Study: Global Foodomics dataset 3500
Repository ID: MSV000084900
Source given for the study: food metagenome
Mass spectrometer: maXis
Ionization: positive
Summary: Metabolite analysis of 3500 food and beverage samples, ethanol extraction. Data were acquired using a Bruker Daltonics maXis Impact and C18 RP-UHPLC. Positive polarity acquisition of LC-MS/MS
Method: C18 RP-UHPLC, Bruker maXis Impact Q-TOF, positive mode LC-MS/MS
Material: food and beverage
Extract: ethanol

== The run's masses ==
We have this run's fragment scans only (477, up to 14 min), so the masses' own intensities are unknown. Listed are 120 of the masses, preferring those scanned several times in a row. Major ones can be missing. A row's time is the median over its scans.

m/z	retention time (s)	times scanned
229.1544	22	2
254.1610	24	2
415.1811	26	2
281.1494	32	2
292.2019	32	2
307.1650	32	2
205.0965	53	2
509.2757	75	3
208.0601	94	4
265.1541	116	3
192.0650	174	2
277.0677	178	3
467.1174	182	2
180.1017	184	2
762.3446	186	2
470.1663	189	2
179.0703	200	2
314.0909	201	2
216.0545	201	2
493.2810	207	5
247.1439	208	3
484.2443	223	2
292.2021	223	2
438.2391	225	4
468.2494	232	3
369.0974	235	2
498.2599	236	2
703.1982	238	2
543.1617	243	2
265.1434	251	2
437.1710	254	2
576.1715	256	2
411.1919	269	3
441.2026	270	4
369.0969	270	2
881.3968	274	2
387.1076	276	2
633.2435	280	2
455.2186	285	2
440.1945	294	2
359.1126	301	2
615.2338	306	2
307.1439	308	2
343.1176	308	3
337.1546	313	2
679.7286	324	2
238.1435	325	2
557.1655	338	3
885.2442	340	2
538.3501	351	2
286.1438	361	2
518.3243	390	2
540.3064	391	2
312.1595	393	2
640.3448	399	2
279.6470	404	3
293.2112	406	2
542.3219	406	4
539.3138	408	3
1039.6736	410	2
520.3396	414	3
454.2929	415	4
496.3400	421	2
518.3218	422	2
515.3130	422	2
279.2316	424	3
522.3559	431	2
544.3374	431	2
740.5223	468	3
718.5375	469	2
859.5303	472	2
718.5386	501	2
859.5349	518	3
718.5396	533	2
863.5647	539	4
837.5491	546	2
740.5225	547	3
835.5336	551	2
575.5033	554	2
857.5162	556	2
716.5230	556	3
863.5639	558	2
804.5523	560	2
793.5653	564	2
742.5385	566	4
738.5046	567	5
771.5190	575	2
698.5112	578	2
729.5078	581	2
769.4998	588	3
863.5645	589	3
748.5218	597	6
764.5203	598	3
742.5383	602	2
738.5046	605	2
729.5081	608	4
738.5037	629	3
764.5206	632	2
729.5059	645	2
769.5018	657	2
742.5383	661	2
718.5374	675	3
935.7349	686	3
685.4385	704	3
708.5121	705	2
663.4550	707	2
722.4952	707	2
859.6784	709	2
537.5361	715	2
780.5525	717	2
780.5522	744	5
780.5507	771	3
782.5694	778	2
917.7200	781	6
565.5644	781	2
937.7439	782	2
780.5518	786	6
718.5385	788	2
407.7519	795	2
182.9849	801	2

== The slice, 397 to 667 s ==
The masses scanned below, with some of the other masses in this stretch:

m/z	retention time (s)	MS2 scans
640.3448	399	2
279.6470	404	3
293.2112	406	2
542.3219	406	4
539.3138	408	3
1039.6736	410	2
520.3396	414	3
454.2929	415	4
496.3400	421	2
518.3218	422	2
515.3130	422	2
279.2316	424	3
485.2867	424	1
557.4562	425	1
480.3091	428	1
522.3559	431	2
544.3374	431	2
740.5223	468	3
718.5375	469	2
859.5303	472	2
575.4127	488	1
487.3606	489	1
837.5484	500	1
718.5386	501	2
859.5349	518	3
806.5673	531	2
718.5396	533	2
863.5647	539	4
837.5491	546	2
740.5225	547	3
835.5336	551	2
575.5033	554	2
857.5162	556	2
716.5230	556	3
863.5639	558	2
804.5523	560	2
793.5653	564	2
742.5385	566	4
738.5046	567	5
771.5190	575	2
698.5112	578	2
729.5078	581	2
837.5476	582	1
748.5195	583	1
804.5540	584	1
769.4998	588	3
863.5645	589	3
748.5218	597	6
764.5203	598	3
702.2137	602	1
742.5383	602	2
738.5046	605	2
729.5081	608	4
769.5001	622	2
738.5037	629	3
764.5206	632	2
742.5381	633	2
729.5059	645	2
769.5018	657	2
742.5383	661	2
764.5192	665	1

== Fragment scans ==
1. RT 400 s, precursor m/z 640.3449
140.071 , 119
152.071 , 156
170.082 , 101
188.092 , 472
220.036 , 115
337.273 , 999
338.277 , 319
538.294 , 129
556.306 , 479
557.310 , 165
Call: C29H55NO12P+; most likely C29H54NO12P as [M+H]+. No structure assigned. Class: Glycerophospholipids.
Structure candidates for C29H54NO12P [M+H]+, most likely first: CCCCCC=CCC=CCCCCCCCC(=O)OCC(O)COP(=O)(O)OCCNCC1(O)OCC(O)C(O)C1O, p=44%; CCCCCC=CCC=CCCCCCCCC(=O)OC(CO)COP(=O)(O)OCCNCC1(O)OCC(O)C(O)C1O, p=27%; Hexosyl LPE 18:2, CCCCCC=CCC=CCCCCCCCC(=O)OC(CO)COP(=O)(O)OCCNC1OC(CO)C(O)C(O)C1O, p=6%; something else, p=23%
Assigned peaks: 140.071 C7H10NO2+; 152.071 C8H10NO2+; 170.082 C8H12NO3+; 188.092 C8H14NO4+; 220.036 C7H11NO5P+; 337.273 C21H37O3+; 556.306 C28H47NO8P+

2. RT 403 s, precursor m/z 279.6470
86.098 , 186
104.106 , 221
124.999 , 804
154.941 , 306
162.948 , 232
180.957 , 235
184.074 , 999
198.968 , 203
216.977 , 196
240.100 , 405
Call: Reads as inorganic or metal-containing ion. This scan alone may not settle the call.

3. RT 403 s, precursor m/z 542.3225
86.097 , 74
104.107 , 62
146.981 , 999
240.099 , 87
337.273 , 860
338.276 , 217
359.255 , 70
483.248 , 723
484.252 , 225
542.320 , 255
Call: C26H50NNaO7P+; most likely C26H50NO7P as [M+Na]+. No structure assigned. Class: Glycerophospholipids.
Assigned peaks: 86.097 C5H12N+; 104.107 C5H14NO+; 146.981 C2H5NaO4P+; 483.248 C23H41NaO7P+; 542.320 C26H50NNaO7P+ (precursor)

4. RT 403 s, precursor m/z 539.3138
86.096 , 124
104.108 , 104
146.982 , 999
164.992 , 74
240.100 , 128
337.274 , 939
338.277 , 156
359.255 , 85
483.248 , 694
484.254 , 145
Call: Mass differences fit C4H8 to 483.248. Small ions: 104.108 C5H14NO+, 86.096 C5H12N+. No formula scored well. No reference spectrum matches.

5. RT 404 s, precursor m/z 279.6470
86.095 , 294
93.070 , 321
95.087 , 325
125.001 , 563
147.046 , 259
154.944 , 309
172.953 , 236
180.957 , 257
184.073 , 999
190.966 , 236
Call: Reads as inorganic or metal-containing ion. This scan alone may not settle the call.

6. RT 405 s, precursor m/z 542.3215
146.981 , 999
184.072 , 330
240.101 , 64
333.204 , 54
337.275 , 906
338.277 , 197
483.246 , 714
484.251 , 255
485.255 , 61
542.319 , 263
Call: C26H50NNaO7P+; most likely C26H50NO7P as [M+Na]+. No structure assigned. Class: Glycerophospholipids.
Assigned peaks: 146.981 C2H5NaO4P+; 240.101 C15H14NO2+; 333.204 C18H30NaO4+; 337.275 C21H37O3+; 483.246 C23H41NaO7P+; 542.319 C26H50NNaO7P+ (precursor)

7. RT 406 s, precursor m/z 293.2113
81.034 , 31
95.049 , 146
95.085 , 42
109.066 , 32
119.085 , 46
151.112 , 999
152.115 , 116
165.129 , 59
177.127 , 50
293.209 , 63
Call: The ion is C18H29O3+.
Assigned peaks: 95.049 C6H7O+; 95.085 C7H11+; 119.085 C9H11+; 151.112 C10H15O+; 177.127 C12H17O+; 293.209 C18H29O3+ (precursor)

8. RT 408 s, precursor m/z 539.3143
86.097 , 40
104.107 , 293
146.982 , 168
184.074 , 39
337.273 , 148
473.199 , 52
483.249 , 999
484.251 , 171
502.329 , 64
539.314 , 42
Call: Mass differences fit C4H8 to 483.249. Small ions: 104.107 C5H14NO+. Commonly read as 104.107 (choline), though other structures fit. No formula scored well. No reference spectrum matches.

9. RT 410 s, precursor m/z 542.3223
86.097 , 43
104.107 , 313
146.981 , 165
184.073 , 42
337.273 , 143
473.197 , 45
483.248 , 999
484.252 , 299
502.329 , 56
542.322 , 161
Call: C26H50NNaO7P+; most likely C26H50NO7P as [M+Na]+. No structure assigned. Class: Glycerophospholipids.
Assigned peaks: 86.097 C5H12N+; 104.107 C5H14NO+; 146.981 C2H5NaO4P+; 337.273 C21H37O3+; 483.248 C23H41NaO7P+; 542.322 C26H50NNaO7P+ (precursor)

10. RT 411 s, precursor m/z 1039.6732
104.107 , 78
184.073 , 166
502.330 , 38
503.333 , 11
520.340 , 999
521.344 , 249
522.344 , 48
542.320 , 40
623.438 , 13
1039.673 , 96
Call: Appears at about the same time as scan 3, and the two masses fit one molecule, C26H50NO7P, as [M+Na]+ there and [2M+H]+ here. The ion is then C52H101N2O14P2+.

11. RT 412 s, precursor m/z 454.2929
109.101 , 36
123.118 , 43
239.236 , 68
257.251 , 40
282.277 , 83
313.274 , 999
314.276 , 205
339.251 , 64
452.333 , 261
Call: LPE 16:0, C21H44NO7P, [M+H]+; lysophosphatidylethanolamine by its class-specific fragments.
Assigned peaks: 239.236 C16H31O+; 282.277 C18H36NO+; 313.274 C19H37O3+; 339.251 C20H35O4+

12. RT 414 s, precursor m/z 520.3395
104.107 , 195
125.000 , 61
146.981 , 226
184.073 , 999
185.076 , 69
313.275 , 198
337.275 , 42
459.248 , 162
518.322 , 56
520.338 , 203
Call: Tentatively the lipid LPC 18:2 (C26H50NO7P, [M+H]+).
Assigned peaks: 104.107 C5H14NO+; 125.000 C2H6O4P+; 184.073 C5H15NO4P+; 313.275 C19H37O3+; 337.275 C21H37O3+; 520.338 C26H51NO7P+ (precursor)

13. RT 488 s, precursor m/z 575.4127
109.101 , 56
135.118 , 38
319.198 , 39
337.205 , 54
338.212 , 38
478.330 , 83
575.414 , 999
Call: Tentative composition C35H59O4S+. This scan alone may not settle the call.

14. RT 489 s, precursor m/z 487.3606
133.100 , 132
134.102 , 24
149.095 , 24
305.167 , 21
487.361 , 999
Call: C25H52NaO7+; most likely C25H52O7 as [M+Na]+. No structure assigned. This ion alone may not settle the call.
Assigned peaks: 133.100 C10H13+; 487.361 C25H52NaO7+ (precursor)

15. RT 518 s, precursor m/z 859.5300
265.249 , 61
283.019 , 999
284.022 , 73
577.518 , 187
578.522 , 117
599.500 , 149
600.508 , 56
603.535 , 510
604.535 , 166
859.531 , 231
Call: Tentative composition C43H81NaO13P+.
Assigned peaks: 265.249 C16H34NaO+

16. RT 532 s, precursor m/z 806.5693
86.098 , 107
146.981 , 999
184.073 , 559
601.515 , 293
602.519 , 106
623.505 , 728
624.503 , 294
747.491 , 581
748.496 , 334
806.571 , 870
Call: Tentative composition C44H82NNaO8P+. Class: Glycerophospholipids.
Assigned peaks: 146.981 C2H5NaO4P+; 747.491 C41H73NaO8P+; 748.496 C41H74NaO8P+•; 806.571 C44H82NNaO8P+ (precursor)

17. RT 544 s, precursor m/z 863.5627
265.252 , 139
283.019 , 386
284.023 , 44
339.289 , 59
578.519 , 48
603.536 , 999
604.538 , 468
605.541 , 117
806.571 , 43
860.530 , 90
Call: C45H84O13P+; most likely C45H83O13P as [M+H]+. No structure assigned. Class: Glycerophospholipids.
Assigned peaks: 265.252 C18H33O+; 339.289 C21H39O3+; 603.536 C39H71O4+

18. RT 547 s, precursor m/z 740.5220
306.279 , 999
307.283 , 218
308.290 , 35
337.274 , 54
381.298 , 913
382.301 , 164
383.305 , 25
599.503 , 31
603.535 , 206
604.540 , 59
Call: Tentatively LNAPE 18:2/N-18:2, CCCCCC=CCC=CCCCCCCCC(=O)NCCOP(=O)(O)OCC(O)COC(=O)CCCCCCCC=CCC=CCCCCC or a related isomer (C41H74NO8P, [M+H]+). Class: Glycerophospholipids.
Assigned peaks: 306.279 C20H36NO+; 337.274 C21H37O3+; 381.298 C23H41O4+; 603.535 C39H71O4+

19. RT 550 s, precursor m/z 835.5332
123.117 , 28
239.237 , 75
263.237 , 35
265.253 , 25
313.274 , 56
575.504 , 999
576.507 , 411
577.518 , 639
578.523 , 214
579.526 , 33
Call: Tentatively the lipid PI 34:2 (C43H79O13P, [M+H]+).
Assigned peaks: 239.237 C16H31O+; 313.274 C19H37O3+; 575.504 C37H67O4+; 577.518 C37H69O4+

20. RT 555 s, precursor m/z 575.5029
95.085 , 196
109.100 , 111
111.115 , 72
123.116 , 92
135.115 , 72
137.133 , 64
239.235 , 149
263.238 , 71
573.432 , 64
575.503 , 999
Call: C37H67O4+; most likely C37H68O5 as [M+H-H2O]+. No structure assigned. Class: Glycerolipids.
Assigned peaks: 95.085 C7H11+; 109.100 C8H13+; 111.115 C8H15+; 123.116 C9H15+; 137.133 C10H17+; 239.235 C16H31O+; 263.238 C18H31O+; 575.503 C37H67O4+ (precursor)

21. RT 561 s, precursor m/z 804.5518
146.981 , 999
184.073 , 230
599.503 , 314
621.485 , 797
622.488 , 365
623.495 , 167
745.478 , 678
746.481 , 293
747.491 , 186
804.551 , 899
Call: Tentatively the lipid PC 36:4 (C44H80NO8P, [M+Na]+).
Assigned peaks: 146.981 C2H5NaO4P+; 745.478 C41H71NaO8P+; 747.491 C41H73NaO8P+; 804.551 C44H80NNaO8P+ (precursor)

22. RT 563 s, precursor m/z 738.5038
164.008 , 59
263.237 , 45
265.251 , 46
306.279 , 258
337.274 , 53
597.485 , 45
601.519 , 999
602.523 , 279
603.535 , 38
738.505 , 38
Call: C39H74NNaO8P+; most likely C39H74NO8P as [M+Na]+. No structure assigned. Class: Glycerophospholipids.
Assigned peaks: 164.008 C2H8NNaO4P+; 263.237 C18H31O+; 306.279 C20H36NO+; 337.274 C21H37O3+; 738.505 C39H74NNaO8P+ (precursor)

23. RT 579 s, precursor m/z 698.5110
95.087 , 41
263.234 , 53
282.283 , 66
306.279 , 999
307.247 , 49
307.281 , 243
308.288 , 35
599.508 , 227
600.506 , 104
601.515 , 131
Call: Tentative composition C39H73NO7P+. This ion alone may not settle the call.
Assigned peaks: 306.279 C20H36NO+; 600.506 C39H68O4+•; 601.515 C39H69O4+

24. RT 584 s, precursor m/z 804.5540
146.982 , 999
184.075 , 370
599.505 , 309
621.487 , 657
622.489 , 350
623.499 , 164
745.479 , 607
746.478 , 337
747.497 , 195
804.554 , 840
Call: Tentatively the lipid PC 36:4 (C44H80NO8P, [M+Na]+).
Assigned peaks: 146.982 C2H5NaO4P+; 184.075 C12H10NO+; 599.505 C39H67O4+; 622.489 C35H70NNaO4P+; 745.479 C41H71NaO8P+; 747.497 C41H73NaO8P+; 804.554 C44H80NNaO8P+ (precursor)

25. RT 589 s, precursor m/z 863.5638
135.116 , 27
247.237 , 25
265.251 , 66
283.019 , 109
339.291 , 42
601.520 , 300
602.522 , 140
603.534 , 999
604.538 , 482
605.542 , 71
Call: C45H84O13P+; most likely C45H83O13P as [M+H]+. No structure assigned.
Assigned peaks: 265.251 C18H33O+; 339.291 C21H39O3+; 601.520 C39H69O4+; 603.534 C39H71O4+

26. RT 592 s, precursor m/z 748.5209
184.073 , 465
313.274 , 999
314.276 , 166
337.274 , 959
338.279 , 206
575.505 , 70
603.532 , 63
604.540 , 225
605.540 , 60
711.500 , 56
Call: Tentatively the lipid PE O-36:4 (C41H76NO7P, [M+Na]+). This ion alone may not settle the call.
Assigned peaks: 313.274 C19H37O3+; 337.274 C21H37O3+

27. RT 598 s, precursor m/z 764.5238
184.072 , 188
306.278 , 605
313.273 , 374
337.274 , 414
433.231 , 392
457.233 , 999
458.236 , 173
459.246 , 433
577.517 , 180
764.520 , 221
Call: Tentative composition C41H76NNaO8P+. Class: Glycerophospholipids. This scan alone may not settle the call.
Assigned peaks: 313.273 C19H37O3+; 337.274 C21H37O3+; 459.246 C21H41NaO7P+; 764.520 C41H76NNaO8P+ (precursor)

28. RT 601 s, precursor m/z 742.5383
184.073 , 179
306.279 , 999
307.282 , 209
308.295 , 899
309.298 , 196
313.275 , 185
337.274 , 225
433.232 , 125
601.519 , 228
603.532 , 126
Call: Tentative composition C41H77NO8P+. Class: Glycerophospholipids.
Assigned peaks: 184.073 C5H15NO4P+; 306.279 C20H36NO+; 308.295 C20H38NO+; 313.275 C19H37O3+; 337.274 C21H37O3+; 433.232 C21H38O7P+; 601.519 C39H69O4+; 603.532 C39H71O4+

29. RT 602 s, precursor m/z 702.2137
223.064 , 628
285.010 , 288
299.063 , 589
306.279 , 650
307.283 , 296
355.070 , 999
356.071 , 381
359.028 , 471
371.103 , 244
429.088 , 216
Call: Reads as siloxane background ion.

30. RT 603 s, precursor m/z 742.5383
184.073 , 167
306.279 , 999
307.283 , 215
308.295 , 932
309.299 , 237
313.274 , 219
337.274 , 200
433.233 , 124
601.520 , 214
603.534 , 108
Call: Tentative composition C41H77NO8P+. Class: Glycerophospholipids.
Assigned peaks: 184.073 C5H15NO4P+; 306.279 C20H36NO+; 308.295 C20H38NO+; 313.274 C19H37O3+; 337.274 C21H37O3+; 433.233 C21H38O7P+; 601.520 C39H69O4+; 603.534 C39H71O4+

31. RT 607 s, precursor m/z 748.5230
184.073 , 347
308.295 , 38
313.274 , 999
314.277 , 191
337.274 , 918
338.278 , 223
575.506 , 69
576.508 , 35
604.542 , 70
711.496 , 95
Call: Probably PE O-36:4, C41H76NO7P, as [M+Na]+. This ion alone may not settle the call.
Assigned peaks: 313.274 C19H37O3+; 337.274 C21H37O3+

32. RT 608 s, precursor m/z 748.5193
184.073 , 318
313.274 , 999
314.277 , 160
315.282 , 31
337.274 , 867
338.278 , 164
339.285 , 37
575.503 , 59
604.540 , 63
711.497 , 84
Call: Tentatively the lipid PE O-36:4 (C41H76NO7P, [M+Na]+). This ion alone may not settle the call.
Assigned peaks: 313.274 C19H37O3+; 337.274 C21H37O3+

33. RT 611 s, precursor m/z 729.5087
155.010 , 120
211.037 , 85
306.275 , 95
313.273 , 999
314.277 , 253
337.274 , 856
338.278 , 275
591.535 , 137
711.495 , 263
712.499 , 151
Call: Mass differences fit H2O to 711.495. No formula scored well. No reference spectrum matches.

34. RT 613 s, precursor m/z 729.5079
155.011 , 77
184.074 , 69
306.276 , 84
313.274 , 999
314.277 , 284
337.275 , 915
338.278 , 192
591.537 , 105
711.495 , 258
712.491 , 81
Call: Mass differences fit H2O to 711.495. No formula scored well. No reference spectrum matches.

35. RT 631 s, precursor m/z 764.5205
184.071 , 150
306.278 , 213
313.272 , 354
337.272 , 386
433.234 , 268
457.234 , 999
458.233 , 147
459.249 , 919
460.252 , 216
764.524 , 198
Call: Tentatively the lipid PE 36:3 (C41H76NO8P, [M+Na]+).
Assigned peaks: 313.272 C19H37O3+; 458.233 C22H37NO7P+; 764.524 C41H76NNaO8P+ (precursor)

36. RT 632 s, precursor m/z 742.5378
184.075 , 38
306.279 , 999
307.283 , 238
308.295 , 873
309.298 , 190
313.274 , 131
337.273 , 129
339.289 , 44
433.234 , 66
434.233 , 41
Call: Appears at about the same time as scan 35, and the two masses fit one molecule, C41H76NO8P, as [M+Na]+ there and [M+H]+ here. The ion is then C41H77NO8P+.
Assigned peaks: 306.279 C20H36NO+; 308.295 C20H38NO+; 313.274 C19H37O3+; 337.273 C21H37O3+; 339.289 C21H39O3+; 433.234 C21H38O7P+

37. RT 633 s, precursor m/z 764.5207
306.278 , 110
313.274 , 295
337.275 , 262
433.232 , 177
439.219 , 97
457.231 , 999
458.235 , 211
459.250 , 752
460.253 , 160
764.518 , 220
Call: Tentatively the lipid PE 36:3 (C41H76NO8P, [M+Na]+).
Assigned peaks: 313.274 C19H37O3+; 764.518 C41H76NNaO8P+ (precursor)

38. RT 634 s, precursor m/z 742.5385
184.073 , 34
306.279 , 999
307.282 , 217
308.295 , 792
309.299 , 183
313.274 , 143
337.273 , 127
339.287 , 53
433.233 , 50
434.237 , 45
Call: Comes out with scan 35, and the two masses fit one molecule, C41H76NO8P, as [M+Na]+ there and [M+H]+ here. So this ion is probably C41H77NO8P+.
Assigned peaks: 306.279 C20H36NO+; 308.295 C20H38NO+; 313.274 C19H37O3+; 337.273 C21H37O3+; 339.287 C21H39O3+; 433.233 C21H38O7P+

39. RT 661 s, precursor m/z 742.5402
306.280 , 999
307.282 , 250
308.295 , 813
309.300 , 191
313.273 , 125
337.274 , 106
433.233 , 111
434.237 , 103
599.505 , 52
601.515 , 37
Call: Tentative composition C41H77NO8P+. Class: Glycerophospholipids.
Assigned peaks: 306.280 C20H36NO+; 308.295 C20H38NO+; 313.273 C19H37O3+; 337.274 C21H37O3+; 433.233 C21H38O7P+; 599.505 C39H67O4+

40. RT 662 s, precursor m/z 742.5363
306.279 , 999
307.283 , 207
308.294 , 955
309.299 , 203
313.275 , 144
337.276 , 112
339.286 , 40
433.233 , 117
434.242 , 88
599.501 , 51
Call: Tentative composition C41H77NO8P+. Class: Glycerophospholipids.
Assigned peaks: 306.279 C20H36NO+; 308.294 C20H38NO+; 313.275 C19H37O3+; 337.276 C24H35N+•; 433.233 C21H38O7P+; 599.501 C39H67O4+

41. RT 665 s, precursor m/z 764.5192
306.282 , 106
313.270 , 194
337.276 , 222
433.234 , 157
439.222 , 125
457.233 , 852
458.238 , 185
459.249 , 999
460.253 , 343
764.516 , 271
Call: C43H75NO8P+; most likely C43H74NO8P as [M+H]+. No structure assigned. Class: Glycerophospholipids. This scan alone may not settle the call.
Assigned peaks: 337.276 C24H35N+•; 433.234 C21H38O7P+; 439.222 C23H36O6P+; 457.233 C23H38O7P+; 459.249 C23H40O7P+; 764.516 C43H75NO8P+ (precursor)

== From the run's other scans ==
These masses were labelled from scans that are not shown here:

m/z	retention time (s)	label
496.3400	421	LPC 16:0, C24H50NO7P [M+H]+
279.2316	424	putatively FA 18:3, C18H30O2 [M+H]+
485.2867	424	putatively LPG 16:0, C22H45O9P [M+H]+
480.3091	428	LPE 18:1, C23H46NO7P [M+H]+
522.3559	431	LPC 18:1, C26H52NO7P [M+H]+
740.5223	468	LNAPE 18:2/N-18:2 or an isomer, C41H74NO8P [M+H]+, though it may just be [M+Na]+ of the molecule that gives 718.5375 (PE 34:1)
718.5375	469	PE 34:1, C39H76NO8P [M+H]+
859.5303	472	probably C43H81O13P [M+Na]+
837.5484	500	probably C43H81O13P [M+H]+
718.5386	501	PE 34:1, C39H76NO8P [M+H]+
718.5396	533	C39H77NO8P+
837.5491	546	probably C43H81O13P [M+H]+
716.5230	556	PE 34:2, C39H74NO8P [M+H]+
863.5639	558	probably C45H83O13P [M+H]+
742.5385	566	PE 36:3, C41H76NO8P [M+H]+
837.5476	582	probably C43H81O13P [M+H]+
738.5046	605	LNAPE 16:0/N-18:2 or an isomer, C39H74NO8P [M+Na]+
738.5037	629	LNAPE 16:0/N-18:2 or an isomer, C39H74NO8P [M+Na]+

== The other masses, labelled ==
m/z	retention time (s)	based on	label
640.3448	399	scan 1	probably C29H54NO12P [M+H]+
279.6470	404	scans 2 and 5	probably an inorganic or metal-containing ion
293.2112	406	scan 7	C18H29O3+
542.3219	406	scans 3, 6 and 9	probably C26H50NO7P [M+Na]+
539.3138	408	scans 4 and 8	unknown
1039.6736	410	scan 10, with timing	probably [2M+H]+ of the molecule that gives 520.3396 (tentatively LPC 18:2)
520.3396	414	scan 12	tentatively LPC 18:2, C26H50NO7P [M+H]+
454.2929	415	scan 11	LPE 16:0, C21H44NO7P [M+H]+
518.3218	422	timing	probably [M+Na]+ of the molecule that gives 496.3400 (LPC 16:0)
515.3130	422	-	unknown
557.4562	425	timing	probably [2M+H]+ of the molecule that gives 279.2316 (putatively FA 18:3)
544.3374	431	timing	probably [M+Na]+ of the molecule that gives 522.3559 (LPC 18:1)
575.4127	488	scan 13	tentatively C35H59O4S+
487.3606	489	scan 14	probably C25H52O7 [M+Na]+
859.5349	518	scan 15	tentatively C43H81NaO13P+
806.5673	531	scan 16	tentatively C44H82NNaO8P+
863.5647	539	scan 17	probably C45H83O13P [M+H]+
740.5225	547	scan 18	tentatively LNAPE 18:2/N-18:2 or an isomer, C41H74NO8P [M+H]+
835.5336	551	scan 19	tentatively PI 34:2, C43H79O13P [M+H]+
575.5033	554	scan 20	probably C37H68O5 [M+H-H2O]+
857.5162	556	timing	probably [M+Na]+ of the molecule that gives 835.5336 (tentatively PI 34:2)
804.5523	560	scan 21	tentatively PC 36:4, C44H80NO8P [M+Na]+
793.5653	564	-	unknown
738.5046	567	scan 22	probably C39H74NO8P [M+Na]+
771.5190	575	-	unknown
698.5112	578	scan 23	tentatively C39H73NO7P+
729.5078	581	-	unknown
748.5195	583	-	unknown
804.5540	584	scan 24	tentatively PC 36:4, C44H80NO8P [M+Na]+
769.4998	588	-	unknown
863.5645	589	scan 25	probably C45H83O13P [M+H]+
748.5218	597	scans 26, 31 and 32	likely PE O-36:4, C41H76NO7P [M+Na]+
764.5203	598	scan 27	tentatively C41H76NNaO8P+
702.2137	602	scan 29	probably a siloxane background ion
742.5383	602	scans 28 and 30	tentatively C41H77NO8P+
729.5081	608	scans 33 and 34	unknown
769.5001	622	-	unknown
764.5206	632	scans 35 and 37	tentatively PE 36:3, C41H76NO8P [M+Na]+
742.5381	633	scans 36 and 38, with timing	probably [M+H]+ of the molecule that gives 764.5206 (tentatively PE 36:3)
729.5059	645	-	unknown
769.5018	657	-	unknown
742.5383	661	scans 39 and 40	tentatively C41H77NO8P+
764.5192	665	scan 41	probably C43H74NO8P [M+H]+

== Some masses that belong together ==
- At 414 s, 2 masses probably come from one molecule, tentatively LPC 18:2 (C26H50NO7P): 520.3396 [M+H]+ and 1039.6736 [2M+H]+.
- At 421 s, 2 masses probably come from one molecule, LPC 16:0 (C24H50NO7P): 496.3400 [M+H]+ and 518.3218 [M+Na]+.
- At 424 s, 2 masses probably come from one molecule, putatively FA 18:3 (C18H30O2): 279.2316 [M+H]+ and 557.4562 [2M+H]+.
- At 431 s, 2 masses probably come from one molecule, LPC 18:1 (C26H52NO7P): 522.3559 [M+H]+ and 544.3374 [M+Na]+.
- At 551 s, 2 masses probably come from one molecule, tentatively PI 34:2 (C43H79O13P): 835.5336 [M+H]+ and 857.5162 [M+Na]+.
- At 632 s, 2 masses probably come from one molecule, tentatively PE 36:3 (C41H76NO8P): 764.5206 [M+Na]+ and 742.5381 [M+H]+.